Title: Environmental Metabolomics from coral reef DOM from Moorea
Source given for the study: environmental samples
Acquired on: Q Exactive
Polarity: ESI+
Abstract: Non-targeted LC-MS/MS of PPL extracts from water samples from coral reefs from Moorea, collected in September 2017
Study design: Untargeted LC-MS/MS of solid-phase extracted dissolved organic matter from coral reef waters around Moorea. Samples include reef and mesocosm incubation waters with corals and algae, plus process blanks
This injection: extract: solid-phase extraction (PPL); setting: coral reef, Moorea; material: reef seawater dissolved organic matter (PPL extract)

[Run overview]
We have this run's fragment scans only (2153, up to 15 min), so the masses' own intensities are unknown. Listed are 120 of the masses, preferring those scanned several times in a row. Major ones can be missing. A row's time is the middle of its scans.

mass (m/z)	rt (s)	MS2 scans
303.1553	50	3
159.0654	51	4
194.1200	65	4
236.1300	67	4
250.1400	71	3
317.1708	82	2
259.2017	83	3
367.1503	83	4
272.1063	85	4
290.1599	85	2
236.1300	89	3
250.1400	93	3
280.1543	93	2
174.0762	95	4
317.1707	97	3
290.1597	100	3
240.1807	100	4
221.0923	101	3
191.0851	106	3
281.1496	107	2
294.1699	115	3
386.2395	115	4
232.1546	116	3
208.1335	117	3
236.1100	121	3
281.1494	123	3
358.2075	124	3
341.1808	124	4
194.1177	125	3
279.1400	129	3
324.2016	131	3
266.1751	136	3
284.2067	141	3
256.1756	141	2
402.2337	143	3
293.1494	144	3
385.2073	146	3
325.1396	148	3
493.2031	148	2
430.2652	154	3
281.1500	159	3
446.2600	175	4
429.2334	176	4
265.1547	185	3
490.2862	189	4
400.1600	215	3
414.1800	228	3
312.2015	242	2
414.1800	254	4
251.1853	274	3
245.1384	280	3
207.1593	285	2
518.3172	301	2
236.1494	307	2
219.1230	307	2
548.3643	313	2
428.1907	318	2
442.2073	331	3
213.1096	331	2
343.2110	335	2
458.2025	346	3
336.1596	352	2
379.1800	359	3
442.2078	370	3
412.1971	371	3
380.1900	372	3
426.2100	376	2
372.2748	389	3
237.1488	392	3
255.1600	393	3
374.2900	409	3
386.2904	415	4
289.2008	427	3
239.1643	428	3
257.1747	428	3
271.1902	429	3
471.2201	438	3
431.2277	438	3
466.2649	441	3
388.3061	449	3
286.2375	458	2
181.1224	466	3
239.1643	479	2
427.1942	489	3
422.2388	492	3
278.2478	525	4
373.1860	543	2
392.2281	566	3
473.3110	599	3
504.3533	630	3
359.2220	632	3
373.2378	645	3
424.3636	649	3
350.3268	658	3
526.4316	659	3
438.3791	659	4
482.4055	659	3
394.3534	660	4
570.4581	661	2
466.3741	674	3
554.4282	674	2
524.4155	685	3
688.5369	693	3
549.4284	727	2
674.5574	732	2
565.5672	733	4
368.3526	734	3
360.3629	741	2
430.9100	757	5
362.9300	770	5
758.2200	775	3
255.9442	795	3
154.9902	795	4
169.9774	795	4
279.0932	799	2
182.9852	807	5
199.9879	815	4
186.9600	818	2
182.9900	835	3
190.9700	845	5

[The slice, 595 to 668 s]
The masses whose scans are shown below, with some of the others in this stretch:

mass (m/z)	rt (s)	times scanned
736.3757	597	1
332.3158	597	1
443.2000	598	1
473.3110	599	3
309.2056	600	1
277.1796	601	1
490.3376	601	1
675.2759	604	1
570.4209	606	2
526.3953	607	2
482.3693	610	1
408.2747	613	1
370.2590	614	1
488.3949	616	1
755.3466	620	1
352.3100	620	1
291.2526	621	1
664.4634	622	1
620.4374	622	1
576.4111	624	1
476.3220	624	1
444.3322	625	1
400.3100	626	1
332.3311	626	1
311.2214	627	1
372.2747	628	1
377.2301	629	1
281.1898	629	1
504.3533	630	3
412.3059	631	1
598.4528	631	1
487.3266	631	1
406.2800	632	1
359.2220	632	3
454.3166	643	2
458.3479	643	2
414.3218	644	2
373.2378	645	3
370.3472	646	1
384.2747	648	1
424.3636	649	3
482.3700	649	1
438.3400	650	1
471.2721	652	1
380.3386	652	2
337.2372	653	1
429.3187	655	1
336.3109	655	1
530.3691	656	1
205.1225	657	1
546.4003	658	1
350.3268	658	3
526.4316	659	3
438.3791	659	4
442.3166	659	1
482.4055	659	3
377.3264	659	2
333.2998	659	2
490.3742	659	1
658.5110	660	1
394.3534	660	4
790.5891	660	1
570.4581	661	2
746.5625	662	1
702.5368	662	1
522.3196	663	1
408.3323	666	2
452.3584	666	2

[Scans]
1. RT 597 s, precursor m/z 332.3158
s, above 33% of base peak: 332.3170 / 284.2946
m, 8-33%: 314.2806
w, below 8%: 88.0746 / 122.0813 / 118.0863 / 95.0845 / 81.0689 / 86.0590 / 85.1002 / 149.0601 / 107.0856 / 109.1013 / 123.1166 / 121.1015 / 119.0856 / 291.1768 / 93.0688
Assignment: Ion formula probably C19H42NO3+. (p = 0.71).
Annotated peaks:
- 332.3170 precursor
- 284.2946 C18H38NO+ loss of CH4O2
- 122.0813 C4H12NO3+
- 118.0863 C5H12NO2+

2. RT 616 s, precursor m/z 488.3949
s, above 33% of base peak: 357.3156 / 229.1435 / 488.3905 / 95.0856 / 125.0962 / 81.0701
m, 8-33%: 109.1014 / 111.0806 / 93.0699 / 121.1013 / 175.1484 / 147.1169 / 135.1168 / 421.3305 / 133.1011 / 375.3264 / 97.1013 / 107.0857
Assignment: Formula candidates: C27H54NO6+, score 0.89. Under C27H54NO6+: peaks explained: 421.3305 C26H45O4+, 375.3264 C25H43O2+, 357.3156 C25H41O+, 229.1435 C12H21O4+, 175.1484 C13H19+, 147.1169 C11H15+, 135.1168 C10H15+, 133.1011 C10H13+, 125.0962 C8H13O+, 121.1013 C9H13+, 111.0806 C7H11O+, 109.1014 C8H13+, 107.0857 C8H11+, 97.1013 C7H13+, 95.0856 C7H11+, 93.0699 C7H9+, 81.0701 C6H9+.

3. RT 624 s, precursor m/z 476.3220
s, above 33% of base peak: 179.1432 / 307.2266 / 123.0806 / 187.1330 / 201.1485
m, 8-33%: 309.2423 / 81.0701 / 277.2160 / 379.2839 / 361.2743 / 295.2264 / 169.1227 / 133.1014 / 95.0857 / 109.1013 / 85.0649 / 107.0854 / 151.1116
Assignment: Ion C24H46NO8+, likely [M+NH4]+ of C24H42O8; structure open. This scan alone may not settle the call. (p = 0.79).
Annotated peaks:
- 379.2839 C23H39O4+
- 361.2743 C23H37O3+
- 309.2423 C19H33O3+
- 295.2264 C18H31O3+
- 201.1485 C11H21O3+
- 187.1330 C10H19O3+
- 179.1432 C12H19O+
- 169.1227 C10H17O2+
- 151.1116 C10H15O+
- 133.1014 C10H13+
- 123.0806 C8H11O+
- 109.1013 C8H13+
- 107.0854 C8H11+
- 95.0857 C7H11+
- 85.0649 C5H9O+
- 81.0701 C6H9+

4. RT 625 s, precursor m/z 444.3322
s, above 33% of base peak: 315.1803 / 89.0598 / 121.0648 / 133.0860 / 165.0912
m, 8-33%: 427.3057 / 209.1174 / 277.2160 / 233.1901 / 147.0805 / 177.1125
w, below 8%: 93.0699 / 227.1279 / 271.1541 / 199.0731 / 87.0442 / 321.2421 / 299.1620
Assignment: [M+NH4]+ of C24H42O6, probably CC(C)(C)CC(C)(C)c1ccc(OCCOCCOCCOCCOCCO)cc1. (p = 0.77). Likely class: Benzene and substituted derivatives.
Candidates for C24H42O6 [M+NH4]+, with the chance of each:
- CC(C)(C)CC(C)(C)c1ccc(OCCOCCOCCOCCOCCO)cc1, p=0.77
- other, p=0.23
Annotated peaks:
- 427.3057 C24H43O6+ loss of NH3
- 315.1803 C16H27O6+ from *c1ccc(OCCOCCOCCOCCOCCO)cc1
- 233.1901 C16H25O+ from *CCOc1ccc(C(C)(C)CC(C)(C)C)cc1
- 227.1279 C12H19O4+
- 209.1174 C12H17O3+
- 165.0912 C10H13O2+
- 147.0805 C10H11O+
- 121.0648 C8H9O+
- 93.0699 C7H9+

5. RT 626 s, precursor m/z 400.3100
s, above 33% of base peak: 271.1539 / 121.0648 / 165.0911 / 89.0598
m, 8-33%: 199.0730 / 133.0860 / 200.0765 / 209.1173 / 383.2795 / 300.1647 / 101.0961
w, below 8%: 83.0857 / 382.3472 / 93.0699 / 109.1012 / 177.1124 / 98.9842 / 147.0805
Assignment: Low-mass fragments fit 165.0911 C10H13O2+, 133.0860 C6H13O3+, 121.0648 C8H9O+, 109.1012 C8H13+, 101.0961 C6H13O+, 93.0699 C7H9+, 89.0598 C4H9O2+, 83.0857 C6H11+.

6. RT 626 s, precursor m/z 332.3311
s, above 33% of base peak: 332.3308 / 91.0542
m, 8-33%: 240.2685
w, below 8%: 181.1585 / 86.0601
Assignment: Tentatively Benzyl-dimethyl-tetradecylammonium, CCCCCCCCCCCCCC[N+](C)(C)Cc1ccccc1 or a related isomer (C23H42N, [M]+). (p = 0.64). Likely class: Benzene and substituted derivatives.
Candidates for C23H42N [M]+, with the chance of each:
- Benzyl-dimethyl-tetradecylammonium, CCCCCCCCCCCCCC[N+](C)(C)Cc1ccccc1, p=0.33
- other, p=0.67
Annotated peaks:
- 332.3308 precursor
- 240.2685 C16H34N+ loss of C7H8
- 91.0542 C7H7+

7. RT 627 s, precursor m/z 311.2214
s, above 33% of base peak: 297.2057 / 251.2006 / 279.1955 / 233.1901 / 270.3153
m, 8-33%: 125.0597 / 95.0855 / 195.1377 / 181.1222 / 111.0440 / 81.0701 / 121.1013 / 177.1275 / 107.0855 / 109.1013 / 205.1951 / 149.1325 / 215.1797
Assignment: Ion C18H31O4+, likely [M+H]+ of C18H30O4; structure open. (p = 0.81).
Annotated peaks:
- 297.2057 C17H29O4+ loss of CH2
- 279.1955 C17H27O3+ loss of CH4O
- 251.2006 C16H27O2+ loss of C2H4O2
- 233.1901 C16H25O+ loss of C2H6O3
- 215.1797 C16H23+
- 205.1951 C15H25+
- 195.1377 C12H19O2+
- 181.1222 C11H17O2+
- 177.1275 C12H17O+
- 149.1325 C11H17+
- 125.0597 C7H9O2+
- 121.1013 C9H13+
- 111.0440 C6H7O2+
- 109.1013 C8H13+
- 107.0855 C8H11+
- 95.0855 C7H11+
- 81.0701 C6H9+

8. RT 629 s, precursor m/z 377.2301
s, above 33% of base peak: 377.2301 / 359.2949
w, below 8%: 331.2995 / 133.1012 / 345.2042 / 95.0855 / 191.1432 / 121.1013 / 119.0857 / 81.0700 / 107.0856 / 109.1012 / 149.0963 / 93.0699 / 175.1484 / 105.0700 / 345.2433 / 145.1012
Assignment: Composition C20H34NaO5+; not identified further. This ion alone may not settle the call.

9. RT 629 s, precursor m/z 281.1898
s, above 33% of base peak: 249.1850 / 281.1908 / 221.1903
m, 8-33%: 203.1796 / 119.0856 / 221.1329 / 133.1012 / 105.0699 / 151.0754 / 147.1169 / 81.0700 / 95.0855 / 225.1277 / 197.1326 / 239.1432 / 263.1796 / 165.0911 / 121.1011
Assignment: Composition C20H25O+; not identified further. This scan alone may not settle the call. (p = 0.93).
Annotated peaks:
- 281.1908 precursor
- 263.1796 C20H23+ loss of H2O
- 239.1432 C17H19O+ loss of C3H6
- 225.1277 C16H17O+ loss of C4H8
- 221.1329 C17H17+ loss of C3H8O
- 197.1326 C15H17+ loss of C5H8O
- 147.1169 C11H15+
- 133.1012 C10H13+
- 121.1011 C9H13+
- 119.0856 C9H11+
- 105.0699 C8H9+
- 95.0855 C7H11+
- 81.0700 C6H9+

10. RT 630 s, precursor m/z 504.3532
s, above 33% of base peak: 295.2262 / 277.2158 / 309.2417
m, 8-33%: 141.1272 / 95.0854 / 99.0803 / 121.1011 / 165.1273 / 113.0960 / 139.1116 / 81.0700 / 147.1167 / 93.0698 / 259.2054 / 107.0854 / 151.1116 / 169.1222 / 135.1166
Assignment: Ion C26H50NO8+, likely [M+NH4]+ of C26H46O8; structure open. (p = 0.87).
Annotated peaks:
- 309.2417 C19H33O3+
- 295.2262 C18H31O3+
- 277.2158 C18H29O2+
- 259.2054 C18H27O+
- 169.1222 C10H17O2+
- 165.1273 C11H17O+
- 151.1116 C10H15O+
- 147.1167 C11H15+
- 141.1272 C9H17O+
- 139.1116 C9H15O+
- 135.1166 C10H15+
- 121.1011 C9H13+
- 113.0960 C7H13O+
- 107.0854 C8H11+
- 99.0803 C6H11O+
- 95.0854 C7H11+
- 93.0698 C7H9+
- 81.0700 C6H9+

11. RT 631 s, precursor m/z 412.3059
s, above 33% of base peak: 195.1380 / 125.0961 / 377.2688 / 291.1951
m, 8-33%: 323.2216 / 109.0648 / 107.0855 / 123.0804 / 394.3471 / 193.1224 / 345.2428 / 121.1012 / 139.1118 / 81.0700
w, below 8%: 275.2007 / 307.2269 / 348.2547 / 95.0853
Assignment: Ion C23H42NO5+, likely [M+NH4]+ of C23H38O5; structure open. (p = 0.78).
Annotated peaks:
- 377.2688 C23H37O4+ loss of H2O + NH3
- 345.2428 C22H33O3+
- 323.2216 C19H31O4+ loss of C4H11NO
- 307.2269 C19H31O3+
- 195.1380 C12H19O2+
- 193.1224 C12H17O2+
- 139.1118 C9H15O+
- 125.0961 C8H13O+
- 123.0804 C8H11O+
- 121.1012 C9H13+
- 109.0648 C7H9O+
- 107.0855 C8H11+
- 95.0853 C7H11+
- 81.0700 C6H9+

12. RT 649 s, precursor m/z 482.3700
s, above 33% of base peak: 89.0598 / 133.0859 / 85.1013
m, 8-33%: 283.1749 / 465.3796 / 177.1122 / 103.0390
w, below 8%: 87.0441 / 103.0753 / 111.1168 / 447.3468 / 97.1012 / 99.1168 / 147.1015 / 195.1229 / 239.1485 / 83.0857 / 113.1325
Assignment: Ion C24H52NO8+, likely [M+NH4]+ of C24H48O8; structure open. (p = 0.82).
Candidates for C24H48O8 [M+NH4]+, with the chance of each:
- 3,6,9,12,15,18-Hexaoxatriacontanoic acid, CCCCCCCCCCCCOCCOCCOCCOCCOCCOCC(=O)O, p=0.24
- other, p=0.76
Annotated peaks:
- 283.1749 C12H27O7+
- 177.1122 C8H17O4+
- 147.1015 C7H15O3+
- 133.0859 C6H13O3+
- 111.1168 C8H15+
- 103.0753 C5H11O2+
- 103.0390 C4H7O3+
- 99.1168 C7H15+
- 97.1012 C7H13+
- 89.0598 C4H9O2+
- 87.0441 C4H7O2+
- 85.1013 C6H13+

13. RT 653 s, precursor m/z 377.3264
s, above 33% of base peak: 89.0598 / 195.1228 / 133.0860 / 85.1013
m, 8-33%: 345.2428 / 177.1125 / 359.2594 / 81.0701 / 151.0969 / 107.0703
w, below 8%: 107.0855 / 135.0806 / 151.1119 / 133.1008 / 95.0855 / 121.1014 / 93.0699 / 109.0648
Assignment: Tentatively 2-[2-[2-(2-tridecoxyethoxy)ethoxy]ethoxy]ethanol, CCCCCCCCCCCCCOCCOCCOCCOCCO or a related isomer (C21H44O5, [M+H]+). (p = 0.59). Likely class: Organooxygen compounds.
Annotated peaks:
- 195.1228 C8H19O5+
- 151.1119 C10H15O+
- 151.0969 C6H15O4+
- 135.0806 C9H11O+
- 133.1008 C10H13+
- 121.1014 C9H13+
- 109.0648 C7H9O+
- 107.0855 C8H11+
- 107.0703 C4H11O3+
- 95.0855 C7H11+
- 93.0699 C7H9+
- 85.1013 C6H13+
- 81.0701 C6H9+

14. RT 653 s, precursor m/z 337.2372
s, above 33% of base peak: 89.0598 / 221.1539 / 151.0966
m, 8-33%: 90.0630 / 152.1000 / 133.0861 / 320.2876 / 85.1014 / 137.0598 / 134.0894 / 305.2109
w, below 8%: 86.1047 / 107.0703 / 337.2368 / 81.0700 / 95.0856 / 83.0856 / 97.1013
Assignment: Ion C20H33O4+, likely [M+H]+ of C20H32O4; structure open. (p = 0.87).
Annotated peaks:
- 337.2368 precursor
- 305.2109 C19H29O3+ loss of CH4O
- 221.1539 C14H21O2+
- 151.0966 C6H15O4+
- 137.0598 C8H9O2+
- 107.0703 C4H11O3+
- 85.1014 C6H13+

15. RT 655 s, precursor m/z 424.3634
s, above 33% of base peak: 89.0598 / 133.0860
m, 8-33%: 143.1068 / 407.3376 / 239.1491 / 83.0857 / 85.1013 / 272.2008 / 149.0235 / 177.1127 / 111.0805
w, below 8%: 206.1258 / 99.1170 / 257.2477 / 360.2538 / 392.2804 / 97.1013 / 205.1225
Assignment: [M+NH4]+ of C22H46O6; probably Laureth-5, CCCCCCCCCCCCOCCOCCOCCOCCOCCO or a near isomer. (p = 0.78). Likely class: Organooxygen compounds.
Candidates for C22H46O6 [M+NH4]+, with the chance of each:
- Laureth-5, CCCCCCCCCCCCOCCOCCOCCOCCOCCO, p=0.28
- other, p=0.72
Annotated peaks:
- 407.3376 C22H47O6+ loss of NH3
- 239.1491 C10H23O6+
- 143.1068 C8H15O2+
- 111.0805 C7H11O+
- 99.1170 C7H15+
- 97.1013 C7H13+
- 85.1013 C6H13+
- 83.0857 C6H11+

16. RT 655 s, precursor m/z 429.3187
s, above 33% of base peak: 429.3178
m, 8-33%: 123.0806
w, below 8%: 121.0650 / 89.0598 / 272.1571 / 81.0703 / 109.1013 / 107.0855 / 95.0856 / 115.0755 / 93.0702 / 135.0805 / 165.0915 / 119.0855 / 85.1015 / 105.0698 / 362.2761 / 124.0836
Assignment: Ion C22H46NaO6+, likely [M+Na]+ of C22H46O6; structure open. This ion alone may not settle the call. (p = 0.89).
Annotated peaks:
- 429.3178 precursor
- 165.0915 C10H13O2+
- 135.0805 C9H11O+
- 123.0806 C8H11O+
- 121.0650 C8H9O+
- 119.0855 C9H11+
- 115.0755 C6H11O2+
- 109.1013 C8H13+
- 107.0855 C8H11+
- 105.0698 C8H9+
- 95.0856 C7H11+
- 93.0702 C7H9+
- 85.1015 C6H13+
- 81.0703 C6H9+

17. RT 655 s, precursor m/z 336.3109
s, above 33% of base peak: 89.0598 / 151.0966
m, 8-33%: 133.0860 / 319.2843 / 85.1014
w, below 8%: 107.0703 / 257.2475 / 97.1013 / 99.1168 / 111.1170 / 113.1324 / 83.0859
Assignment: [M+NH4]+ of C18H38O4; probably Triethylene Glycol Monododecyl Ether, CCCCCCCCCCCCOCCOCCOCCO or a near isomer. (p = 0.72). Likely class: Organooxygen compounds.
Annotated peaks:
- 319.2843 C18H39O4+ loss of NH3
- 151.0966 C6H15O4+
- 107.0703 C4H11O3+
- 85.1014 C6H13+

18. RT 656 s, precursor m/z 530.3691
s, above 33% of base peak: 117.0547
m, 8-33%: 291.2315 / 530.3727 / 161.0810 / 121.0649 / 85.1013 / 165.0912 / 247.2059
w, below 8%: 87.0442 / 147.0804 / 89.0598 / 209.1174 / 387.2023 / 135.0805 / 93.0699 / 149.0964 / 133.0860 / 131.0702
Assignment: Tentatively CCCCCCCCCc1ccc(OCCOCCOCCOCCOCCOCC(=O)OC)cc1 or a related isomer (C28H48O8, [M+NH4]+). (p = 0.52).
Candidates for C28H48O8 [M+NH4]+, with the chance of each:
- CCCCCCCCCc1ccc(OCCOCCOCCOCCOCCOCC(=O)OC)cc1, p=0.27
- CCCCCCC(C)(C)c1ccc(OCCOCCOCCOCCOCCOCC(=O)OC)cc1 (in silico), p=0.09
- other, p=0.64
Annotated peaks:
- 530.3727 precursor
- 291.2315 C19H31O2+
- 247.2059 C17H27O+
- 165.0912 C10H13O2+
- 161.0810 C7H13O4+
- 147.0804 C10H11O+
- 121.0649 C8H9O+
- 117.0547 C5H9O3+
- 87.0442 C4H7O2+
- 85.1013 C6H13+

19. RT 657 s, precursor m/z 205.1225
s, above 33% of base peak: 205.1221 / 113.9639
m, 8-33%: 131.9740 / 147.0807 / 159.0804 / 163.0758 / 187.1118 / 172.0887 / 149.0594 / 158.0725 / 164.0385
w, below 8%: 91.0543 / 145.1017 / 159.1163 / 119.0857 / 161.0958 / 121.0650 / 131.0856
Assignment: Composition C13H17O2+; not identified further. (p = 0.99).
Annotated peaks:
- 205.1221 precursor
- 187.1118 C13H15O+ loss of H2O
- 172.0887 C12H12O+•
- 163.0758 C10H11O2+ loss of C3H6
- 161.0958 C11H13O+ loss of C2H4O
- 159.1163 C12H15+ loss of CH2O2
- 159.0804 C11H11O+ loss of C2H6O
- 158.0725 C11H10O+•
- 149.0594 C9H9O2+ loss of C4H8
- 147.0807 C10H11O+ loss of C3H6O
- 145.1017 C11H13+ loss of C2H4O2
- 131.0856 C10H11+ loss of C3H6O2
- 121.0650 C8H9O+ loss of C5H8O
- 119.0857 C9H11+ loss of C4H6O2
- 91.0543 C7H7+

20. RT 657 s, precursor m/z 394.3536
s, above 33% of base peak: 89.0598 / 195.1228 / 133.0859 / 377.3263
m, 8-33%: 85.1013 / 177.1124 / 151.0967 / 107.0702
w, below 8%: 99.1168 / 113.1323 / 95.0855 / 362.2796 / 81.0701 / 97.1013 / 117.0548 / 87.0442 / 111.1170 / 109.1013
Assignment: Appears at about the same time as scan 13, and together they fit one molecule, C21H44O5, as [M+H]+ there and [M+NH4]+ here. Without that clue: Mass differences fit NH3 to 377.3263. Low-mass fragments fit 151.0967 C6H15O4+, 133.0859 C6H13O3+, 107.0702 C4H11O3+, 89.0598 C4H9O2+, 85.1013 C6H13+.

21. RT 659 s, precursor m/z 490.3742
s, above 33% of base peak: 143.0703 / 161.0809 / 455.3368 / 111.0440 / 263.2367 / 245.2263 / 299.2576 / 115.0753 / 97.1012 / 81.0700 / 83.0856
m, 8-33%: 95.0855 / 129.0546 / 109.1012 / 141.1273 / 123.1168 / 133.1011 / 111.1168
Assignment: Tentatively CCCCCCCCC(O)C(CCCCCCCC(=O)OCC)OC(=O)CCCCC(=O)O or a related isomer (C26H48O7, [M+NH4]+). (p = 0.50).
Annotated peaks:
- 455.3368 C26H47O6+ loss of H2O + NH3
- 299.2576 C18H35O3+
- 263.2367 C18H31O+
- 245.2263 C18H29+
- 161.0809 C7H13O4+
- 143.0703 C7H11O3+
- 141.1273 C9H17O+
- 133.1011 C10H13+
- 129.0546 C6H9O3+
- 123.1168 C9H15+
- 115.0753 C6H11O2+
- 111.1168 C8H15+
- 111.0440 C6H7O2+
- 109.1012 C8H13+
- 97.1012 C7H13+
- 95.0855 C7H11+
- 83.0856 C6H11+
- 81.0700 C6H9+

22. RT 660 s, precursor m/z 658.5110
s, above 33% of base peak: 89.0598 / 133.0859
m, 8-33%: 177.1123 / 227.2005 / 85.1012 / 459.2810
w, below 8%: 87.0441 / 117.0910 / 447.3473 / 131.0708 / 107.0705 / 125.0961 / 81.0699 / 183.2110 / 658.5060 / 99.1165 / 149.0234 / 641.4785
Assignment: Ion C33H72NO11+, likely [M+NH4]+ of C33H68O11; structure open. (p = 0.77). Likely class: Organooxygen compounds.
Candidates for C33H68O11 [M+NH4]+, with the chance of each:
- C13-Alcohol-10-ethoxylate, CCCCCCCCCCCCCOCCOCCOCCOCCOCCOCCOCCOCCOCCOCCO, p=0.23
- CCCCCCCCCCCC(C)OCCOCCOCCOCCOCCOCCOCCOCCOCCOCCO, p=0.20
- CC(C)CCCCCCCCCCOCCOCCOCCOCCOCCOCCOCCOCCOCCOCCO, p=0.05
- other, p=0.52
Annotated peaks:
- 658.5060 precursor
- 459.2810 C20H43O11+
- 227.2005 C14H27O2+
- 177.1123 C8H17O4+
- 133.0859 C6H13O3+
- 117.0910 C6H13O2+
- 89.0598 C4H9O2+
- 87.0441 C4H7O2+
- 85.1012 C6H13+

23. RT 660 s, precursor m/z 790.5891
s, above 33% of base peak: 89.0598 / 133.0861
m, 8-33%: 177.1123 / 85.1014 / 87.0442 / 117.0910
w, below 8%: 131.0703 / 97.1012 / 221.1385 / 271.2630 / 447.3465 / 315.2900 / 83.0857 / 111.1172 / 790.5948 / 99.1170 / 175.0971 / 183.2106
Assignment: Ion C39H84NO14+, likely [M+NH4]+ of C39H80O14; structure open. (p = 0.84).
Candidates for C39H80O14 [M+NH4]+, with the chance of each:
- CCCCCCCCCCCCCOCCOCCOCCOCCOCCOCCOCCOCCOCCOCCOCCOCCOCCO, p=0.45
- CC(C)CCCCCCCCCCOCCOCCOCCOCCOCCOCCOCCOCCOCCOCCOCCOCCOCCO, p=0.05
- other, p=0.50
Annotated peaks:
- 790.5948 precursor
- 177.1123 C8H17O4+
- 133.0861 C6H13O3+
- 131.0703 C6H11O3+
- 117.0910 C6H13O2+
- 89.0598 C4H9O2+
- 87.0442 C4H7O2+
- 85.1014 C6H13+

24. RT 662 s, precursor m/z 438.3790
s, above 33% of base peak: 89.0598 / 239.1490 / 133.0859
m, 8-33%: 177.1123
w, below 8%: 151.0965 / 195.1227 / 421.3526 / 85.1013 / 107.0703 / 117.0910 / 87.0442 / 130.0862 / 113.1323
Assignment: Ion C23H52NO6+, likely [M+NH4]+ of C23H48O6; structure open. (p = 0.89). Likely class: Organooxygen compounds.
Candidates for C23H48O6 [M+NH4]+, with the chance of each:
- 2-[2-[2-[2-(2-tridecoxyethoxy)ethoxy]ethoxy]ethoxy]ethanol, CCCCCCCCCCCCCOCCOCCOCCOCCOCCO, p=0.20
- CCCCCCCCCCCC(C)OCCOCCOCCOCCOCCO (in silico), p=0.11
- other, p=0.69
Annotated peaks:
- 421.3526 C23H49O6+ loss of NH3
- 239.1490 C10H23O6+
- 195.1227 C8H19O5+
- 151.0965 C6H15O4+

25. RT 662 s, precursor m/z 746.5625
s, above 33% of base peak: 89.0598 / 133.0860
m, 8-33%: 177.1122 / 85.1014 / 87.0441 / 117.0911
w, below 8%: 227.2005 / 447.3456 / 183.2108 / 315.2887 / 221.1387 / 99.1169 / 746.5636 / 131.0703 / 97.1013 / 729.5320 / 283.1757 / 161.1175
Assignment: Tentatively CCCCCCCCCCCCCOCCOCCOCCOCCOCCOCCOCCOCCOCCOCCOCCOCCO or a related isomer (C37H76O13, [M+NH4]+). (p = 0.51).
Candidates for C37H76O13 [M+NH4]+, with the chance of each:
- CCCCCCCCCCCCCOCCOCCOCCOCCOCCOCCOCCOCCOCCOCCOCCOCCO, p=0.37
- CC(C)CCCCCCCCCCOCCOCCOCCOCCOCCOCCOCCOCCOCCOCCOCCOCCO, p=0.04
- other, p=0.59
Annotated peaks:
- 746.5636 precursor
- 227.2005 C14H27O2+
- 177.1122 C8H17O4+
- 133.0860 C6H13O3+
- 117.0911 C6H13O2+
- 89.0598 C4H9O2+
- 87.0441 C4H7O2+
- 85.1014 C6H13+

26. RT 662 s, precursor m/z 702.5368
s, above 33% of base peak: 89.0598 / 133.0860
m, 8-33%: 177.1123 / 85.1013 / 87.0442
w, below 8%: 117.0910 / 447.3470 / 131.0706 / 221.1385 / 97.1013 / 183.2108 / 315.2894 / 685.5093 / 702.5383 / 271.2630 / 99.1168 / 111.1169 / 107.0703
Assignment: Ion C35H76NO12+, likely [M+NH4]+ of C35H72O12; structure open. (p = 0.80). Likely class: Organooxygen compounds.
Candidates for C35H72O12 [M+NH4]+, with the chance of each:
- CCCCCCCCCCCCCOCCOCCOCCOCCOCCOCCOCCOCCOCCOCCOCCO, p=0.47
- CC(C)CCCCCCCCCCOCCOCCOCCOCCOCCOCCOCCOCCOCCOCCOCCO, p=0.04
- other, p=0.49
Annotated peaks:
- 702.5383 precursor
- 177.1123 C8H17O4+
- 133.0860 C6H13O3+
- 117.0910 C6H13O2+
- 89.0598 C4H9O2+
- 87.0442 C4H7O2+
- 85.1013 C6H13+

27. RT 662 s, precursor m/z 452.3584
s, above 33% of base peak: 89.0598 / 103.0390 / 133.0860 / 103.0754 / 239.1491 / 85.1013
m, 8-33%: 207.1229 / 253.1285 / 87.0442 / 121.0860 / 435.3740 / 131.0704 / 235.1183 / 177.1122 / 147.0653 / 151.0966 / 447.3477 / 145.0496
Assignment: Ion C23H50NO7+, likely [M+NH4]+ of C23H46O7; structure open. (p = 0.90).
Annotated peaks:
- 253.1285 C10H21O7+
- 239.1491 C10H23O6+
- 235.1183 C10H19O6+
- 207.1229 C9H19O5+
- 177.1122 C8H17O4+
- 151.0966 C6H15O4+
- 147.0653 C6H11O4+
- 145.0496 C6H9O4+
- 133.0860 C6H13O3+
- 131.0704 C6H11O3+
- 121.0860 C5H13O3+
- 103.0754 C5H11O2+
- 103.0390 C4H7O3+
- 89.0598 C4H9O2+
- 87.0442 C4H7O2+
- 85.1013 C6H13+

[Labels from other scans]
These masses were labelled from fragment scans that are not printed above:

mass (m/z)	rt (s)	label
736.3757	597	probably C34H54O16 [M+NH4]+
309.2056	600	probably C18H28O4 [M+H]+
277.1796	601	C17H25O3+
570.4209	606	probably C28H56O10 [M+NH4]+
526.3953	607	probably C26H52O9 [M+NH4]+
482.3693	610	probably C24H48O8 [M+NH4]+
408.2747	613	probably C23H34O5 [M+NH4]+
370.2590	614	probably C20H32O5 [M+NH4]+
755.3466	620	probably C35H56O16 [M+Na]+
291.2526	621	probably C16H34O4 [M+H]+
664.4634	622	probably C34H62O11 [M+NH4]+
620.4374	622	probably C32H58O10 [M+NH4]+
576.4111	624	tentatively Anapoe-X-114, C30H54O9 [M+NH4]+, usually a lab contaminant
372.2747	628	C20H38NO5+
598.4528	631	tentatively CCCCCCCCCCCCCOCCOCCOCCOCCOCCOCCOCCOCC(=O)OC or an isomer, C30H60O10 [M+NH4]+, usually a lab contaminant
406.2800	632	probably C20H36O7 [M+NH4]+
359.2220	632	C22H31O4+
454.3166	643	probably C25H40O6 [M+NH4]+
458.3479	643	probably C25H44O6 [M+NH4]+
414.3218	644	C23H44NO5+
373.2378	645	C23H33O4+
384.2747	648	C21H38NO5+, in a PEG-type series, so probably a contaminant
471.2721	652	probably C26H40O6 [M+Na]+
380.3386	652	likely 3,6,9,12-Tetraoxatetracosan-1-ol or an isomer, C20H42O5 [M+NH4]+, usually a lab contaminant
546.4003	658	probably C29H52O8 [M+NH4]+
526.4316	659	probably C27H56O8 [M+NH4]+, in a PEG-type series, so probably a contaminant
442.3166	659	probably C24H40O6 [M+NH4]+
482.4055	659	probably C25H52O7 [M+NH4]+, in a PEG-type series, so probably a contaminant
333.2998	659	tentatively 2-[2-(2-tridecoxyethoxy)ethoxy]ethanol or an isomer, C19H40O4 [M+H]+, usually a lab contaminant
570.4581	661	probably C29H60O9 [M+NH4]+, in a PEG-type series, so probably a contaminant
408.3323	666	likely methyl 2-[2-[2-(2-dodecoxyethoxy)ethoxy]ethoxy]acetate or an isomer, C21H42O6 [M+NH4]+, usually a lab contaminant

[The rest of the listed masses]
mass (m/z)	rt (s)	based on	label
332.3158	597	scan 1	tentatively C19H42NO3+
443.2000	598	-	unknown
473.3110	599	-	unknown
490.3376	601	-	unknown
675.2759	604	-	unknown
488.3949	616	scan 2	unknown
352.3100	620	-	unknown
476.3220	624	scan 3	probably C24H42O8 [M+NH4]+
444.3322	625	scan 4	likely CC(C)(C)CC(C)(C)c1ccc(OCCOCCOCCOCCOCCO)cc1, C24H42O6 [M+NH4]+, usually a lab contaminant
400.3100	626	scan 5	unknown
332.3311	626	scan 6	tentatively Benzyl-dimethyl-tetradecylammonium or an isomer, C23H42N [M]+, usually a lab contaminant
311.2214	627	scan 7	probably C18H30O4 [M+H]+
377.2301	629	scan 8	probably C20H34NaO5+
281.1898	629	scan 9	probably C20H25O+
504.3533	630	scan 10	probably C26H46O8 [M+NH4]+
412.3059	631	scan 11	probably C23H38O5 [M+NH4]+
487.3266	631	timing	probably [M+H]+ of the molecule that gives 504.3533 (C26H46O8)
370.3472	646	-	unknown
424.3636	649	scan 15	likely Laureth-5 or an isomer, C22H46O6 [M+NH4]+, usually a lab contaminant
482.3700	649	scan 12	probably C24H48O8 [M+NH4]+
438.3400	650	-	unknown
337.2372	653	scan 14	probably C20H32O4 [M+H]+
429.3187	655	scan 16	probably C22H46O6 [M+Na]+
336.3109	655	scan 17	likely Triethylene Glycol Monododecyl Ether or an isomer, C18H38O4 [M+NH4]+, usually a lab contaminant
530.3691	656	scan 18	tentatively CCCCCCCCCc1ccc(OCCOCCOCCOCCOCCOCC(=O)OC)cc1 or an isomer, C28H48O8 [M+NH4]+, usually a lab contaminant
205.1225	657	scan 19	C13H17O2+
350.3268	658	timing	probably [M+NH4]+ of the molecule that gives 333.2998 (tentatively 2-[2-(2-tridecoxyethoxy)ethoxy]ethanol or an isomer), usually a lab contaminant
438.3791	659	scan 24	probably C23H48O6 [M+NH4]+, in a PEG-type series, so probably a contaminant
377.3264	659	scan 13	tentatively 2-[2-[2-(2-tridecoxyethoxy)ethoxy]ethoxy]ethanol or an isomer, C21H44O5 [M+H]+, usually a lab contaminant
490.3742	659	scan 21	tentatively CCCCCCCCC(O)C(CCCCCCCC(=O)OCC)OC(=O)CCCCC(=O)O or an isomer, C26H48O7 [M+NH4]+
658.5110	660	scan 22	probably C33H68O11 [M+NH4]+
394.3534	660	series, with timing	probably [M+NH4]+ of the molecule that gives 377.3264 (C21H44O5), usually a lab contaminant
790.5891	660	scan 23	probably C39H80O14 [M+NH4]+
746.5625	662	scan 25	tentatively CCCCCCCCCCCCCOCCOCCOCCOCCOCCOCCOCCOCCOCCOCCOCCOCCO or an isomer, C37H76O13 [M+NH4]+, usually a lab contaminant
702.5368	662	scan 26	probably C35H72O12 [M+NH4]+
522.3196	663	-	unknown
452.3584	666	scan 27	probably C23H46O7 [M+NH4]+

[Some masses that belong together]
- At 630 s, 2 masses probably come from one molecule, C26H46O8: 504.3533 [M+NH4]+ and 487.3266 [M+H]+.
- At 659 s, 2 masses probably come from one molecule, tentatively 2-[2-[2-(2-tridecoxyethoxy)ethoxy]ethoxy]ethanol or an isomer (C21H44O5), usually a lab contaminant: 377.3264 [M+H]+ and 394.3534 [M+NH4]+.
- At 659 s, 2 masses probably come from one molecule, tentatively 2-[2-(2-tridecoxyethoxy)ethoxy]ethanol or an isomer (C19H40O4), usually a lab contaminant: 333.2998 [M+H]+ and 350.3268 [M+NH4]+.